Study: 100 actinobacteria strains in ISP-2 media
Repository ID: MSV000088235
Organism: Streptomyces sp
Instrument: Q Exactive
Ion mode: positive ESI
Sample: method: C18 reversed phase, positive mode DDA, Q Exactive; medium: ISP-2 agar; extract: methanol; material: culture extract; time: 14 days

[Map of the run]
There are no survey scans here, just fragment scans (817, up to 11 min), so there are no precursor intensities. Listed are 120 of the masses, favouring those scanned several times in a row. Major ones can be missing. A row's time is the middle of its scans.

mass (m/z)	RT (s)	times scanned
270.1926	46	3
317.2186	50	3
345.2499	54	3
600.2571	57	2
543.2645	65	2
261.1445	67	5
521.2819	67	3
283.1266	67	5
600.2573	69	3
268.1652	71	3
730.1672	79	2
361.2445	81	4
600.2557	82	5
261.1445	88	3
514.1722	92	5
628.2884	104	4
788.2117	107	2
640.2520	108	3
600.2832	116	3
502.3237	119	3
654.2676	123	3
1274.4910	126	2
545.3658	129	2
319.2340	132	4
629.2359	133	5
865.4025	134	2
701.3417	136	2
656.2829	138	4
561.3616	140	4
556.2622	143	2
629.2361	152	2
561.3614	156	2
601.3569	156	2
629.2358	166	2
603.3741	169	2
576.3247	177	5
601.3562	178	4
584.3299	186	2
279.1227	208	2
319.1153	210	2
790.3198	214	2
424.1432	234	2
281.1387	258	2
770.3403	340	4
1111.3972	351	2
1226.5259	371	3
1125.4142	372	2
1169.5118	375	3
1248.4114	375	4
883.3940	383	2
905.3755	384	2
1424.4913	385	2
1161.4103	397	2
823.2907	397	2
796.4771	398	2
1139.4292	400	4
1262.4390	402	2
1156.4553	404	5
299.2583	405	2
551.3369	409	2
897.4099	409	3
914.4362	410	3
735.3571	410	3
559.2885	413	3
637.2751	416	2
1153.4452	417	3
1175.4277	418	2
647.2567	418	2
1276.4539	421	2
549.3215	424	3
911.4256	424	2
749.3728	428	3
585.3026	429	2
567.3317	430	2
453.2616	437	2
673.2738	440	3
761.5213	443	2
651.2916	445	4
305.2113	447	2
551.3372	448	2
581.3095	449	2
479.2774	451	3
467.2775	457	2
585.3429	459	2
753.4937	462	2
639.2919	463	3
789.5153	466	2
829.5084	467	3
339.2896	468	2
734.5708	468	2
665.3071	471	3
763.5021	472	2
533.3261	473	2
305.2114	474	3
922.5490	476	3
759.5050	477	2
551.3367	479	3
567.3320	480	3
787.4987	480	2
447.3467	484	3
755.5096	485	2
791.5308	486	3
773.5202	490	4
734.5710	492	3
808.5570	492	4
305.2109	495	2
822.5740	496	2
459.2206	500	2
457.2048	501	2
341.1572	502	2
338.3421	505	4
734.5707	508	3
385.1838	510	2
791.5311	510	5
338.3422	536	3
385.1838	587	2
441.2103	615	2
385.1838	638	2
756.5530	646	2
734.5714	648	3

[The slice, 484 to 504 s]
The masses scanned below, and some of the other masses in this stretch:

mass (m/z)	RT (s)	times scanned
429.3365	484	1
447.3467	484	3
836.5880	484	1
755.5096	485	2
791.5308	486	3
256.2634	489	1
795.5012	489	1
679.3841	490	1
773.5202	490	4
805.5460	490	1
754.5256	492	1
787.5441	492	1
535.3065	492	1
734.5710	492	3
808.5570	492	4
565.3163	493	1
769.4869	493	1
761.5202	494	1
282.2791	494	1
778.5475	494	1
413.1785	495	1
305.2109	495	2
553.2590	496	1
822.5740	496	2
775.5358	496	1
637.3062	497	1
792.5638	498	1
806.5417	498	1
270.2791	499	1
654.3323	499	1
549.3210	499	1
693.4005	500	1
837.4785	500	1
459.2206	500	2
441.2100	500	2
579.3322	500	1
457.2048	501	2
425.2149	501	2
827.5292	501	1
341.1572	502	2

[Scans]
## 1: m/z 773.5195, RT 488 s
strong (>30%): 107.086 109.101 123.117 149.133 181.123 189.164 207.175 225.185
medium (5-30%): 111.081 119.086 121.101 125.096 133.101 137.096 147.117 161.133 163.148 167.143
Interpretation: Likely formula C45H72O10 ([M+H]+, ion C45H73O10+).
Fragment ions:
m/z 107.086 C8H11+
m/z 109.101 C8H13+
m/z 111.081 C7H11O+
m/z 119.086 C9H11+
m/z 121.101 C9H13+
m/z 123.117 C9H15+
m/z 125.096 C8H13O+
m/z 133.101 C10H13+
m/z 137.096 C9H13O+
m/z 147.117 C11H15+
m/z 149.133 C11H17+
m/z 161.133 C12H17+
m/z 163.148 C12H19+
m/z 167.143 C11H19O+
m/z 181.123 C11H17O2+
m/z 189.164 C14H21+
m/z 207.175 C14H23O+
m/z 225.185 C14H25O2+

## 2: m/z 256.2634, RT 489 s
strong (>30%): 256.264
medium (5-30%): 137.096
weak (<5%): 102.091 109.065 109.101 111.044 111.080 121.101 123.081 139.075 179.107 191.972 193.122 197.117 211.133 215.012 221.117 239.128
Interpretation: Tentative composition C16H34NO+. The call may need more than this one scan.

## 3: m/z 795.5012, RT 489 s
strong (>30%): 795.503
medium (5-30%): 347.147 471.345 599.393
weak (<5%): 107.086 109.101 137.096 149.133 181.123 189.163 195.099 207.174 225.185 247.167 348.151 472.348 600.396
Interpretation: Comes out with scan 1, and together they fit one molecule, C45H72O10, as [M+H]+ there and [M+Na]+ here. That would make the ion C45H72NaO10+.
Fragment ions:
m/z 109.101 C8H13+
m/z 149.133 C11H17+
m/z 195.099 C9H16NaO3+
m/z 207.174 C14H23O+
m/z 247.167 C14H24NaO2+
m/z 347.147 C17H24NaO6+
m/z 471.345 C28H48NaO4+
m/z 795.503 precursor

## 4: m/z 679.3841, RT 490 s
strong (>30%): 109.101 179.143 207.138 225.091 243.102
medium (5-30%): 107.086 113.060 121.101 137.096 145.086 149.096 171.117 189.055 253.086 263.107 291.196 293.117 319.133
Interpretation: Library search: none. Ranked ion formulas (unconfirmed): C40H55O9+ 0.74. Top candidate: [M+H]+ of C40H54O9. Under C40H55O9+: assigned ions: 319.133 C21H19O3+, 293.117 C19H17O3+, 291.196 C18H27O3+, 263.107 C18H15O2+, 253.086 C16H13O3+, 243.102 C15H15O3+, 225.091 C15H13O2+, 207.138 C13H19O2+, 189.055 C11H9O3+, 179.143 C12H19O+, 171.117 C13H15+, 149.096 C10H13O+, 145.086 C7H13O3+, 137.096 C9H13O+, 121.101 C9H13+, 113.060 C6H9O2+, 109.101 C8H13+, 107.086 C8H11+.

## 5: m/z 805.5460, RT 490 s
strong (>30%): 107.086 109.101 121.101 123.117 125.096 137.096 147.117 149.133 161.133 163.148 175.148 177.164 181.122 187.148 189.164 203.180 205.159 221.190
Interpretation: Level 3: related to the [M+H]+ ion of Oligomycin D, CCC1C=CC=CCC(C)C(O)C(C)(O)C(=O)C(C)C(O)C(C)C(=O)C(C)C(O)C(C)C=CC(=O)OC2CC3(CCC(C)C(CC(C)O)O3)OC(CC1)C2C, with +C2H4 (+28.0313 Da). Ion C46H77O11+, neutral C46H76O11. The link is tentative.
Fragment ions:
m/z 107.086 C8H11+
m/z 109.101 C8H13+
m/z 121.101 C9H13+
m/z 123.117 C9H15+
m/z 125.096 C8H13O+
m/z 137.096 C9H13O+
m/z 147.117 C11H15+
m/z 149.133 C11H17+
m/z 161.133 C12H17+
m/z 163.148 C12H19+
m/z 175.148 C13H19+
m/z 177.164 C13H21+
m/z 181.122 C11H17O2+
m/z 187.148 C14H19+
m/z 189.164 C14H21+
m/z 203.180 C15H23+
m/z 205.159 C14H21O+
m/z 221.190 C15H25O+

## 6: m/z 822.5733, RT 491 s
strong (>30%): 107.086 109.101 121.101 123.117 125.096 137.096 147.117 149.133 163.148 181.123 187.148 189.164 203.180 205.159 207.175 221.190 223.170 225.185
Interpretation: Likely formula C46H76O11 ([M+NH4]+, ion C46H80NO11+). Class: Macrolides and analogues.
Fragment ions:
m/z 107.086 C8H11+
m/z 109.101 C8H13+
m/z 121.101 C9H13+
m/z 123.117 C9H15+
m/z 125.096 C8H13O+
m/z 137.096 C9H13O+
m/z 147.117 C11H15+
m/z 149.133 C11H17+
m/z 163.148 C12H19+
m/z 181.123 C11H17O2+
m/z 187.148 C14H19+
m/z 189.164 C14H21+
m/z 203.180 C15H23+
m/z 205.159 C14H21O+
m/z 207.175 C14H23O+
m/z 221.190 C15H25O+
m/z 223.170 C14H23O2+
m/z 225.185 C14H25O2+

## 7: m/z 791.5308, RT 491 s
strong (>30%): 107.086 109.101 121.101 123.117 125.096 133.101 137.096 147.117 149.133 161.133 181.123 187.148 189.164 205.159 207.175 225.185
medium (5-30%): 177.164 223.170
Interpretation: [M+H]+ of C45H74O11. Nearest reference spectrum oligomycin A, CCC1C=CC=CCC(C)C(O)C(C)(O)C(=O)C(C)C(O)C(C)C(=O)C(C)C(O)C(C)C=CC(=O)OC2C(C)C(CC1)OC1(CCC(C)C(CC(C)O)O1)C2C; the fit is partial, so an isomer is as likely. (Phenylpropanoids and polyketides > Macrolides and analogues).
Fragment ions:
m/z 107.086 C8H11+
m/z 109.101 C8H13+
m/z 121.101 C9H13+
m/z 123.117 C9H15+
m/z 125.096 C8H13O+
m/z 133.101 C10H13+
m/z 137.096 C9H13O+
m/z 147.117 C11H15+
m/z 149.133 C11H17+
m/z 161.133 C12H17+
m/z 177.164 C13H21+
m/z 181.123 C11H17O2+
m/z 187.148 C14H19+
m/z 189.164 C14H21+
m/z 205.159 C14H21O+
m/z 207.175 C14H23O+
m/z 223.170 C14H23O2+
m/z 225.185 C14H25O2+

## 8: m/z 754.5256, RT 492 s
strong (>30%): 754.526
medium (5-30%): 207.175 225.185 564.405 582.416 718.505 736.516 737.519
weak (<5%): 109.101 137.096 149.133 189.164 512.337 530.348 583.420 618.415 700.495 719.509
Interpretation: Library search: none. Ranked ion formulas (unconfirmed): C43H73NNaO8+ 0.13; C40H77KNO9+ 0.13. Precursor loses H2O to 736.516, 2 H2O to 718.505. Small ions: 149.133 C11H17+, 137.096 C9H13O+, 109.101 C8H13+.

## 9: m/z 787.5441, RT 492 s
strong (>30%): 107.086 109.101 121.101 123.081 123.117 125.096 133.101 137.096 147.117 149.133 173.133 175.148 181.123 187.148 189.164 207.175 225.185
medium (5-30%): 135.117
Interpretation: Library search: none. No confident formula. Small ions: 173.133 C13H17+, 149.133 C11H17+, 147.117 C11H15+, 137.096 C9H13O+, 135.117 C10H15+, 133.101 C10H13+, 125.096 C8H13O+, 123.117 C9H15+, 121.101 C9H13+, 109.101 C8H13+, 107.086 C8H11+.

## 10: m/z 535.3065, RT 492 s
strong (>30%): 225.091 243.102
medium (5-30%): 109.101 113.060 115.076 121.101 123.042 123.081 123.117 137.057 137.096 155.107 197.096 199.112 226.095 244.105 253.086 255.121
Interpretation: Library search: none. No confident formula. Small ions: 155.107 C9H15O2+, 137.096 C9H13O+, 123.117 C9H15+, 121.101 C9H13+, 115.076 C6H11O2+, 113.060 C6H9O2+, 109.101 C8H13+.

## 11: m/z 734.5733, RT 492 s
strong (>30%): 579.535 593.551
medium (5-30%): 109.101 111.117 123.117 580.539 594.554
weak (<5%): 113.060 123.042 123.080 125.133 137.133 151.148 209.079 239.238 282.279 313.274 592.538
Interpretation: Fragments are those of a phosphatidylethanolamine. Mass fits PE 35:0, C40H80NO8P, as [M+H]+.
Fragment ions:
m/z 109.101 C8H13+
m/z 111.117 C8H15+
m/z 123.117 C9H15+
m/z 125.133 C9H17+
m/z 137.133 C10H17+
m/z 239.238 C16H31O+
m/z 579.535 C37H71O4+
m/z 593.551 C38H73O4+

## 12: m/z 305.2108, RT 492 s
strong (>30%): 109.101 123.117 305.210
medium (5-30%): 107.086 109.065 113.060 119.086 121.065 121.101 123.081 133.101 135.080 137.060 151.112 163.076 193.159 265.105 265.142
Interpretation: The ion is C19H29O3+. May be an in-source fragment.
Fragment ions:
m/z 107.086 C8H11+
m/z 109.065 C7H9O+
m/z 109.101 C8H13+
m/z 113.060 C6H9O2+
m/z 119.086 C9H11+
m/z 121.065 C8H9O+
m/z 121.101 C9H13+
m/z 123.117 C9H15+
m/z 133.101 C10H13+
m/z 135.080 C9H11O+
m/z 137.060 C8H9O2+
m/z 151.112 C10H15O+
m/z 163.076 C10H11O2+
m/z 193.159 C13H21O+
m/z 305.210 precursor

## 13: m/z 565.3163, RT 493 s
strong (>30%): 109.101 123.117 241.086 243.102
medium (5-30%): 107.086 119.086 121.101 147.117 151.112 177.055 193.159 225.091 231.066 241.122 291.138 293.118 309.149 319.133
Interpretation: Likely formula C34H44O7 ([M+H]+, ion C34H45O7+).
Fragment ions:
m/z 107.086 C8H11+
m/z 109.101 C8H13+
m/z 119.086 C9H11+
m/z 121.101 C9H13+
m/z 123.117 C9H15+
m/z 147.117 C11H15+
m/z 151.112 C10H15O+
m/z 177.055 C10H9O3+
m/z 193.159 C13H21O+
m/z 225.091 C15H13O2+
m/z 231.066 C13H11O4+
m/z 241.086 C15H13O3+
m/z 241.122 C16H17O2+
m/z 243.102 C15H15O3+
m/z 291.138 C20H19O2+
m/z 293.118 C19H17O3+
m/z 309.149 C20H21O3+
m/z 319.133 C21H19O3+

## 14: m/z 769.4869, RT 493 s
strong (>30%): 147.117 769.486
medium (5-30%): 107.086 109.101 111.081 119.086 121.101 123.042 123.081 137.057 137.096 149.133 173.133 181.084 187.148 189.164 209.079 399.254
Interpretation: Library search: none. No confident formula. Small ions: 173.133 C13H17+, 149.133 C11H17+, 147.117 C11H15+, 137.096 C9H13O+, 121.101 C9H13+, 119.086 C9H11+, 111.081 C7H11O+, 109.101 C8H13+, 107.086 C8H11+.

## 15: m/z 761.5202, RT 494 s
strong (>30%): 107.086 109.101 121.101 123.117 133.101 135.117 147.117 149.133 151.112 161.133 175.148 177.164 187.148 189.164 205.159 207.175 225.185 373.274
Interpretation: Likely formula C44H72O10 ([M+H]+, ion C44H73O10+).
Fragment ions:
m/z 107.086 C8H11+
m/z 109.101 C8H13+
m/z 121.101 C9H13+
m/z 123.117 C9H15+
m/z 133.101 C10H13+
m/z 135.117 C10H15+
m/z 147.117 C11H15+
m/z 149.133 C11H17+
m/z 151.112 C10H15O+
m/z 161.133 C12H17+
m/z 175.148 C13H19+
m/z 177.164 C13H21+
m/z 187.148 C14H19+
m/z 189.164 C14H21+
m/z 205.159 C14H21O+
m/z 207.175 C14H23O+
m/z 225.185 C14H25O2+
m/z 373.274 C24H37O3+

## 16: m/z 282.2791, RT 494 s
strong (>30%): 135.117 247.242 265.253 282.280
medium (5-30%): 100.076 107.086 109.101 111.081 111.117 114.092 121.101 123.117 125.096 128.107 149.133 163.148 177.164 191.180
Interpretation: A weak lead: FA 18:1 amide, C18H35NO, [M+H]+.
Fragment ions:
m/z 100.076 C5H10NO+
m/z 107.086 C8H11+
m/z 109.101 C8H13+
m/z 111.081 C7H11O+
m/z 111.117 C8H15+
m/z 114.092 C6H12NO+
m/z 121.101 C9H13+
m/z 123.117 C9H15+
m/z 125.096 C8H13O+
m/z 128.107 C7H14NO+
m/z 135.117 C10H15+
m/z 149.133 C11H17+
m/z 247.242 C18H31+ (H2O + NH3 lost)
m/z 265.253 C18H33O+ (NH3 lost)
m/z 282.280 precursor

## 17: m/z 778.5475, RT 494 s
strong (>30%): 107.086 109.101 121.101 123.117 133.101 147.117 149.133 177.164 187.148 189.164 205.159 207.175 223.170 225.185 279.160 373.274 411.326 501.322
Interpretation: Elutes with scan 15, and the two masses fit one molecule, C44H72O10, as [M+H]+ there and [M+NH4]+ here. That would make the ion C44H76NO10+.
Ranked candidates for C44H72O10 [M+NH4]+:
Rutamycin B, CCC1C=CC=CCC(C)C(O)C(C)C(=O)C(C)C(O)C(C)C(=O)C(C)C(O)C(C)C=CC(=O)OC2CC3(CCC(C)C(CC(C)O)O3)OC(CC1)C2C: 0.09
CCC1C=CC=CCC(C)C(O)C(C)C(=O)CC(=O)C(C)C(O)C(C)C(O)C(C)C=CC(=O)OC2C(C)C(CC1)OC1(CCC(C)C(CC(C)O)O1)C2C (in silico): 0.03
something else: 0.88
Fragment ions:
m/z 107.086 C8H11+
m/z 109.101 C8H13+
m/z 121.101 C9H13+
m/z 123.117 C9H15+
m/z 133.101 C10H13+
m/z 147.117 C11H15+
m/z 149.133 C11H17+
m/z 177.164 C13H21+
m/z 187.148 C14H19+
m/z 189.164 C14H21+
m/z 205.159 C14H21O+
m/z 207.175 C14H23O+
m/z 223.170 C14H23O2+
m/z 225.185 C14H25O2+
m/z 279.160 C16H23O4+
m/z 373.274 C24H37O3+
m/z 411.326 C28H43O2+
m/z 501.322 C30H45O6+

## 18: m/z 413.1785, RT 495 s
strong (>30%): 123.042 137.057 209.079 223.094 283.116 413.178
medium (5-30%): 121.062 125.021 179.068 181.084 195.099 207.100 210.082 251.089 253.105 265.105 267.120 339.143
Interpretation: Likely formula C18H30O9 ([M+Na]+, ion C18H30NaO9+).
Fragment ions:
m/z 121.062 C6H10NaO+
m/z 123.042 C5H8NaO2+
m/z 125.021 C4H6NaO3+
m/z 137.057 C6H10NaO2+
m/z 179.068 C8H12NaO3+
m/z 181.084 C8H14NaO3+
m/z 195.099 C9H16NaO3+
m/z 207.100 C10H16NaO3+
m/z 209.079 C9H14NaO4+
m/z 223.094 C10H16NaO4+
m/z 251.089 C11H16NaO5+
m/z 253.105 C11H18NaO5+
m/z 265.105 C12H18NaO5+
m/z 267.120 C12H20NaO5+
m/z 283.116 C12H20NaO6+
m/z 339.143 C15H24NaO7+ (C3H6O2 lost)
m/z 413.178 precursor

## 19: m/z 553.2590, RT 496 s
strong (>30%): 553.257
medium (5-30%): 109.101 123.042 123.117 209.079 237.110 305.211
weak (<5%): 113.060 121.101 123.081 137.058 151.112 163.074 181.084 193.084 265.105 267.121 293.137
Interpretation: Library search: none. No confident formula. Small ions: 151.112 C10H15O+, 123.117 C9H15+, 121.101 C9H13+, 113.060 C6H9O2+, 109.101 C8H13+.

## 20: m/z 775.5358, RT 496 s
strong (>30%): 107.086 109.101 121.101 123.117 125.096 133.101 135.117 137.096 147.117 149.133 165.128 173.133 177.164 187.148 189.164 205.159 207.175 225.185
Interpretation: Oligomycin C, CCC1C=CC=CCC(C)C(O)C(C)C(=O)C(C)C(O)C(C)C(=O)C(C)C(O)C(C)C=CC(=O)OC2C(C)C(CC1)OC1(CCC(C)C(CC(C)O)O1)C2C or a close isomer (C45H74O10, [M+H]+).
Fragment ions:
m/z 107.086 C8H11+
m/z 109.101 C8H13+
m/z 121.101 C9H13+
m/z 123.117 C9H15+
m/z 125.096 C8H13O+
m/z 133.101 C10H13+
m/z 135.117 C10H15+
m/z 137.096 C9H13O+
m/z 147.117 C11H15+
m/z 149.133 C11H17+
m/z 165.128 C11H17O+
m/z 173.133 C13H17+
m/z 177.164 C13H21+
m/z 187.148 C14H19+
m/z 189.164 C14H21+
m/z 205.159 C14H21O+
m/z 207.175 C14H23O+
m/z 225.185 C14H25O2+

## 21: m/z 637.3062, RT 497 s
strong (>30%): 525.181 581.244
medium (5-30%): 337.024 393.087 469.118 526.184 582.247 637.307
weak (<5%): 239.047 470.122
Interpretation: Tentative composition C33H51O8P2+.
Ranked candidates for C33H50O8P2 [M+H]+:
CC(C)(C)c1ccc(OP2(=O)OCC3(CO2)COP(=O)(Oc2ccc(C(C)(C)C)cc2C(C)(C)C)OC3)c(C(C)(C)C)c1: 0.47
something else: 0.53
Fragment ions:
m/z 337.024 C11H15O8P2+
m/z 393.087 C15H23O8P2+
m/z 469.118 C21H27O8P2+
m/z 525.181 C25H35O8P2+
m/z 581.244 C29H43O8P2+ (C4H8 lost)
m/z 637.307 precursor

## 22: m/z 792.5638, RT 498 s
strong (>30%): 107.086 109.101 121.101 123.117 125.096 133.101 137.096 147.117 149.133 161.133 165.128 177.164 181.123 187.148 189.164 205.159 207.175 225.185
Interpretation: Appears at about the same time as scan 20, and together they fit one molecule, C45H74O10, as [M+H]+ there and [M+NH4]+ here. Likely Oligomycin C, CCC1C=CC=CCC(C)C(O)C(C)C(=O)C(C)C(O)C(C)C(=O)C(C)C(O)C(C)C=CC(=O)OC2C(C)C(CC1)OC1(CCC(C)C(CC(C)O)O1)C2C (C45H74O10, [M+NH4]+).
Ranked candidates for C45H74O10 [M+NH4]+:
Oligomycin C, CCC1C=CC=CCC(C)C(O)C(C)C(=O)C(C)C(O)C(C)C(=O)C(C)C(O)C(C)C=CC(=O)OC2C(C)C(CC1)OC1(CCC(C)C(CC(C)O)O1)C2C: 0.75
something else: 0.25
Fragment ions:
m/z 107.086 C8H11+
m/z 109.101 C8H13+
m/z 121.101 C9H13+
m/z 123.117 C9H15+
m/z 125.096 C8H13O+
m/z 133.101 C10H13+
m/z 137.096 C9H13O+
m/z 147.117 C11H15+
m/z 149.133 C11H17+
m/z 161.133 C12H17+
m/z 165.128 C11H17O+
m/z 177.164 C13H21+
m/z 181.123 C11H17O2+
m/z 187.148 C14H19+
m/z 189.164 C14H21+
m/z 205.159 C14H21O+
m/z 207.175 C14H23O+
m/z 225.185 C14H25O2+

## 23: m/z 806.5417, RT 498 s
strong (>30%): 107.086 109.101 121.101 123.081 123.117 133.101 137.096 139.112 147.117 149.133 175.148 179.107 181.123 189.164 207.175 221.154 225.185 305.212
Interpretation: Likely formula C45H72O11 ([M+NH4]+, ion C45H76NO11+).
Ranked candidates for C45H72O11 [M+NH4]+:
CCC1C=CC=CCC(C)C(=O)C(C)(O)C(=O)C(C)C(O)C(C)C(=O)C(C)C(O)C(C)C=CC(=O)OC2C(C)C(CC1)OC1(CCC(C)C(CC(C)O)O1)C2C (in silico): 0.11
CCC1C=CC=CCC(C)C(O)C(C)C(=O)C(C)C(O)C(C)C(=O)C(C)C(O)C(C)C=CC(=O)OC2C(C)C(CC1=O)OC1(CCC(C)C(CC(C)O)O1)C2C (in silico): 0.03
something else: 0.86
Fragment ions:
m/z 107.086 C8H11+
m/z 109.101 C8H13+
m/z 121.101 C9H13+
m/z 123.117 C9H15+
m/z 133.101 C10H13+
m/z 137.096 C9H13O+
m/z 139.112 C9H15O+
m/z 147.117 C11H15+
m/z 149.133 C11H17+
m/z 175.148 C13H19+
m/z 179.107 C11H15O2+
m/z 181.123 C11H17O2+
m/z 189.164 C14H21+
m/z 207.175 C14H23O+
m/z 221.154 C14H21O2+
m/z 225.185 C14H25O2+
m/z 305.212 C19H29O3+

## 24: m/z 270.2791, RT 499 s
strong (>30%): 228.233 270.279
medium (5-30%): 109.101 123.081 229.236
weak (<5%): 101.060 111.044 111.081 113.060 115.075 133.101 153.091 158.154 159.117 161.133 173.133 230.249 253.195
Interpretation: Likely formula C17H35NO ([M+H]+, ion C17H36NO+).
Fragment ions:
m/z 109.101 C8H13+
m/z 111.081 C7H11O+
m/z 158.154 C9H20NO+
m/z 228.233 C14H30NO+ (C3H6 lost)
m/z 230.249 C14H32NO+ (C3H4 lost)
m/z 270.279 precursor

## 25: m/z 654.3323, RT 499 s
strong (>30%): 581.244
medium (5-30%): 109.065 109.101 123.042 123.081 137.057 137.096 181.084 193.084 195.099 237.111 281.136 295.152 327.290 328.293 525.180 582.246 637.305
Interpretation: Tentative composition C33H54NO8P2+. The call may need more than this one scan.
Ranked candidates for C33H50O8P2 [M+NH4]+:
CC(C)(C)c1ccc(OP2(=O)OCC3(CO2)COP(=O)(Oc2ccc(C(C)(C)C)cc2C(C)(C)C)OC3)c(C(C)(C)C)c1: 0.30
something else: 0.70
Fragment ions:
m/z 109.065 C7H9O+
m/z 109.101 C8H13+
m/z 137.096 C9H13O+
m/z 327.290 C20H39O3+
m/z 525.180 C25H35O8P2+
m/z 581.244 C29H43O8P2+ (C4H11N lost)
m/z 637.305 C33H51O8P2+ (NH3 lost)

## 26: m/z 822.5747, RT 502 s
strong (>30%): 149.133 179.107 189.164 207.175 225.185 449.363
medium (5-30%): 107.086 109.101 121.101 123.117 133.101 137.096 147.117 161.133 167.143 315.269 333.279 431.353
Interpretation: Likely formula C46H76O11 ([M+NH4]+, ion C46H80NO11+). Class: Macrolides and analogues.
Ranked candidates for C46H76O11 [M+NH4]+:
Oligomycin F, CCC(O)CC1OC2(CCC1C)OC1CCC(CC)C=CC=CCC(C)C(O)C(C)(O)C(=O)C(C)C(O)C(C)C(=O)C(C)C(O)C(C)C=CC(=O)OC(C1C)C2C: 0.15
44-Homooligomycin A, CCC1C=CC=CCC(C)C(O)C(C)(O)C(=O)C(C)C(O)C(C)C(=O)C(C)C(O)C(C)C=CC(=O)OC2C(C)C(CC1)OC1(CCC(C)C(CC(C)O)O1)C2CC: 0.12
CCC1C=CC=CCC(C)C(O)C(C)(O)C(=O)C(C)C(O)C(C)C(=O)C(C)C(O)C(C)C=CC(=O)OC2C(C)C(CC1)OC1(CCC(C)C(CC(C)(C)O)O1)C2C: 0.10
something else: 0.63
Fragment ions:
m/z 107.086 C8H11+
m/z 109.101 C8H13+
m/z 121.101 C9H13+
m/z 123.117 C9H15+
m/z 133.101 C10H13+
m/z 137.096 C9H13O+
m/z 147.117 C11H15+
m/z 149.133 C11H17+
m/z 161.133 C12H17+
m/z 167.143 C11H19O+
m/z 179.107 C11H15O2+
m/z 189.164 C14H21+
m/z 207.175 C14H23O+
m/z 225.185 C14H25O2+
m/z 315.269 C22H35O+
m/z 333.279 C22H37O2+
m/z 431.353 C28H47O3+
m/z 449.363 C28H49O4+

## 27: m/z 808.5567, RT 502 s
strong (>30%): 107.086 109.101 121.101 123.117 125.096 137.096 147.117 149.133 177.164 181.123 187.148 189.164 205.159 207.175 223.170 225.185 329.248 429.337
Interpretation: oligomycin A, CCC1C=CC=CCC(C)C(O)C(C)(O)C(=O)C(C)C(O)C(C)C(=O)C(C)C(O)C(C)C=CC(=O)OC2C(C)C(CC1)OC1(CCC(C)C(CC(C)O)O1)C2C or a close isomer (C45H74O11, [M+NH4]+).
Ranked candidates for C45H74O11 [M+NH4]+:
oligomycin A, CCC1C=CC=CCC(C)C(O)C(C)(O)C(=O)C(C)C(O)C(C)C(=O)C(C)C(O)C(C)C=CC(=O)OC2C(C)C(CC1)OC1(CCC(C)C(CC(C)O)O1)C2C: 0.10
something else: 0.90
Fragment ions:
m/z 107.086 C8H11+
m/z 109.101 C8H13+
m/z 121.101 C9H13+
m/z 123.117 C9H15+
m/z 125.096 C8H13O+
m/z 137.096 C9H13O+
m/z 147.117 C11H15+
m/z 149.133 C11H17+
m/z 177.164 C13H21+
m/z 181.123 C11H17O2+
m/z 187.148 C14H19+
m/z 189.164 C14H21+
m/z 205.159 C14H21O+
m/z 207.175 C14H23O+
m/z 223.170 C14H23O2+
m/z 225.185 C14H25O2+
m/z 329.248 C22H33O2+
m/z 429.337 C28H45O3+

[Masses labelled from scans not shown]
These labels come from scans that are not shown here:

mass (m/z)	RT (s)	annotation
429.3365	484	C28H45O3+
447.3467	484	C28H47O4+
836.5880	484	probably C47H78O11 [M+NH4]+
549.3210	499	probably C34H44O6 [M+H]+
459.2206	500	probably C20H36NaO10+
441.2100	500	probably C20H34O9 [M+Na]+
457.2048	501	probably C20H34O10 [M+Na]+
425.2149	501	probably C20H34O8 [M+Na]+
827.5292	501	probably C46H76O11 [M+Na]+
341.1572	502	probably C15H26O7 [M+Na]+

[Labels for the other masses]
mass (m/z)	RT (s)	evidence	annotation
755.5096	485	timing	probably [M+H-2H2O]+ of the molecule that gives 791.5308 (tentatively oligomycin A or an isomer)
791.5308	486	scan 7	tentatively oligomycin A or an isomer, C45H74O11 [M+H]+
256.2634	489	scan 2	tentatively C16H34NO+
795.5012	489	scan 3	probably C45H72O10 [M+Na]+
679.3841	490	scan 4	unknown
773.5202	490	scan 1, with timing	probably [M+H-H2O]+ of the molecule that gives 808.5570 (oligomycin A or an isomer)
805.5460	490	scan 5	probably C46H76O11 [M+H]+
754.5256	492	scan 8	unknown
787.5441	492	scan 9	unknown
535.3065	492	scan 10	unknown
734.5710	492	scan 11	PE 35:0, C40H80NO8P [M+H]+
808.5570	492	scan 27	oligomycin A or an isomer, C45H74O11 [M+NH4]+
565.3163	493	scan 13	probably C34H44O7 [M+H]+
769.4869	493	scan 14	unknown
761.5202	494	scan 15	probably C44H72O10 [M+H]+
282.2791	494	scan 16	tentatively FA 18:1 amide, C18H35NO [M+H]+, usually a lab contaminant
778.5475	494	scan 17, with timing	probably [M+NH4]+ of the molecule that gives 761.5202 (C44H72O10)
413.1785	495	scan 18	probably C18H30O9 [M+Na]+
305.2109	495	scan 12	C19H29O3+
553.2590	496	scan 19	unknown
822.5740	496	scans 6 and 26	probably C46H76O11 [M+NH4]+
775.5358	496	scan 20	Oligomycin C or an isomer, C45H74O10 [M+H]+
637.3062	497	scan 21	tentatively C33H51O8P2+
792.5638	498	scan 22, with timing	probably [M+NH4]+ of the molecule that gives 775.5358 (Oligomycin C or an isomer)
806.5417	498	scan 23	probably C45H72O11 [M+NH4]+
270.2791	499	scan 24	probably C17H35NO [M+H]+
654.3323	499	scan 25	tentatively C33H54NO8P2+
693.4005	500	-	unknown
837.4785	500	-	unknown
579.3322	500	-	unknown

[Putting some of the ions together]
- At 486 s, 2 masses probably come from one molecule, tentatively oligomycin A or an isomer (C45H74O11): 791.5308 [M+H]+ and 755.5096 [M+H-2H2O]+.
- At 492 s, 2 masses probably come from one molecule, oligomycin A or an isomer (C45H74O11): 808.5570 [M+NH4]+ and 773.5202 [M+H-H2O]+.
- At 494 s, 2 masses probably come from one molecule, C44H72O10: 761.5202 [M+H]+ and 778.5475 [M+NH4]+.
- At 496 s, 2 masses probably come from one molecule, Oligomycin C or an isomer (C45H74O10): 775.5358 [M+H]+ and 792.5638 [M+NH4]+.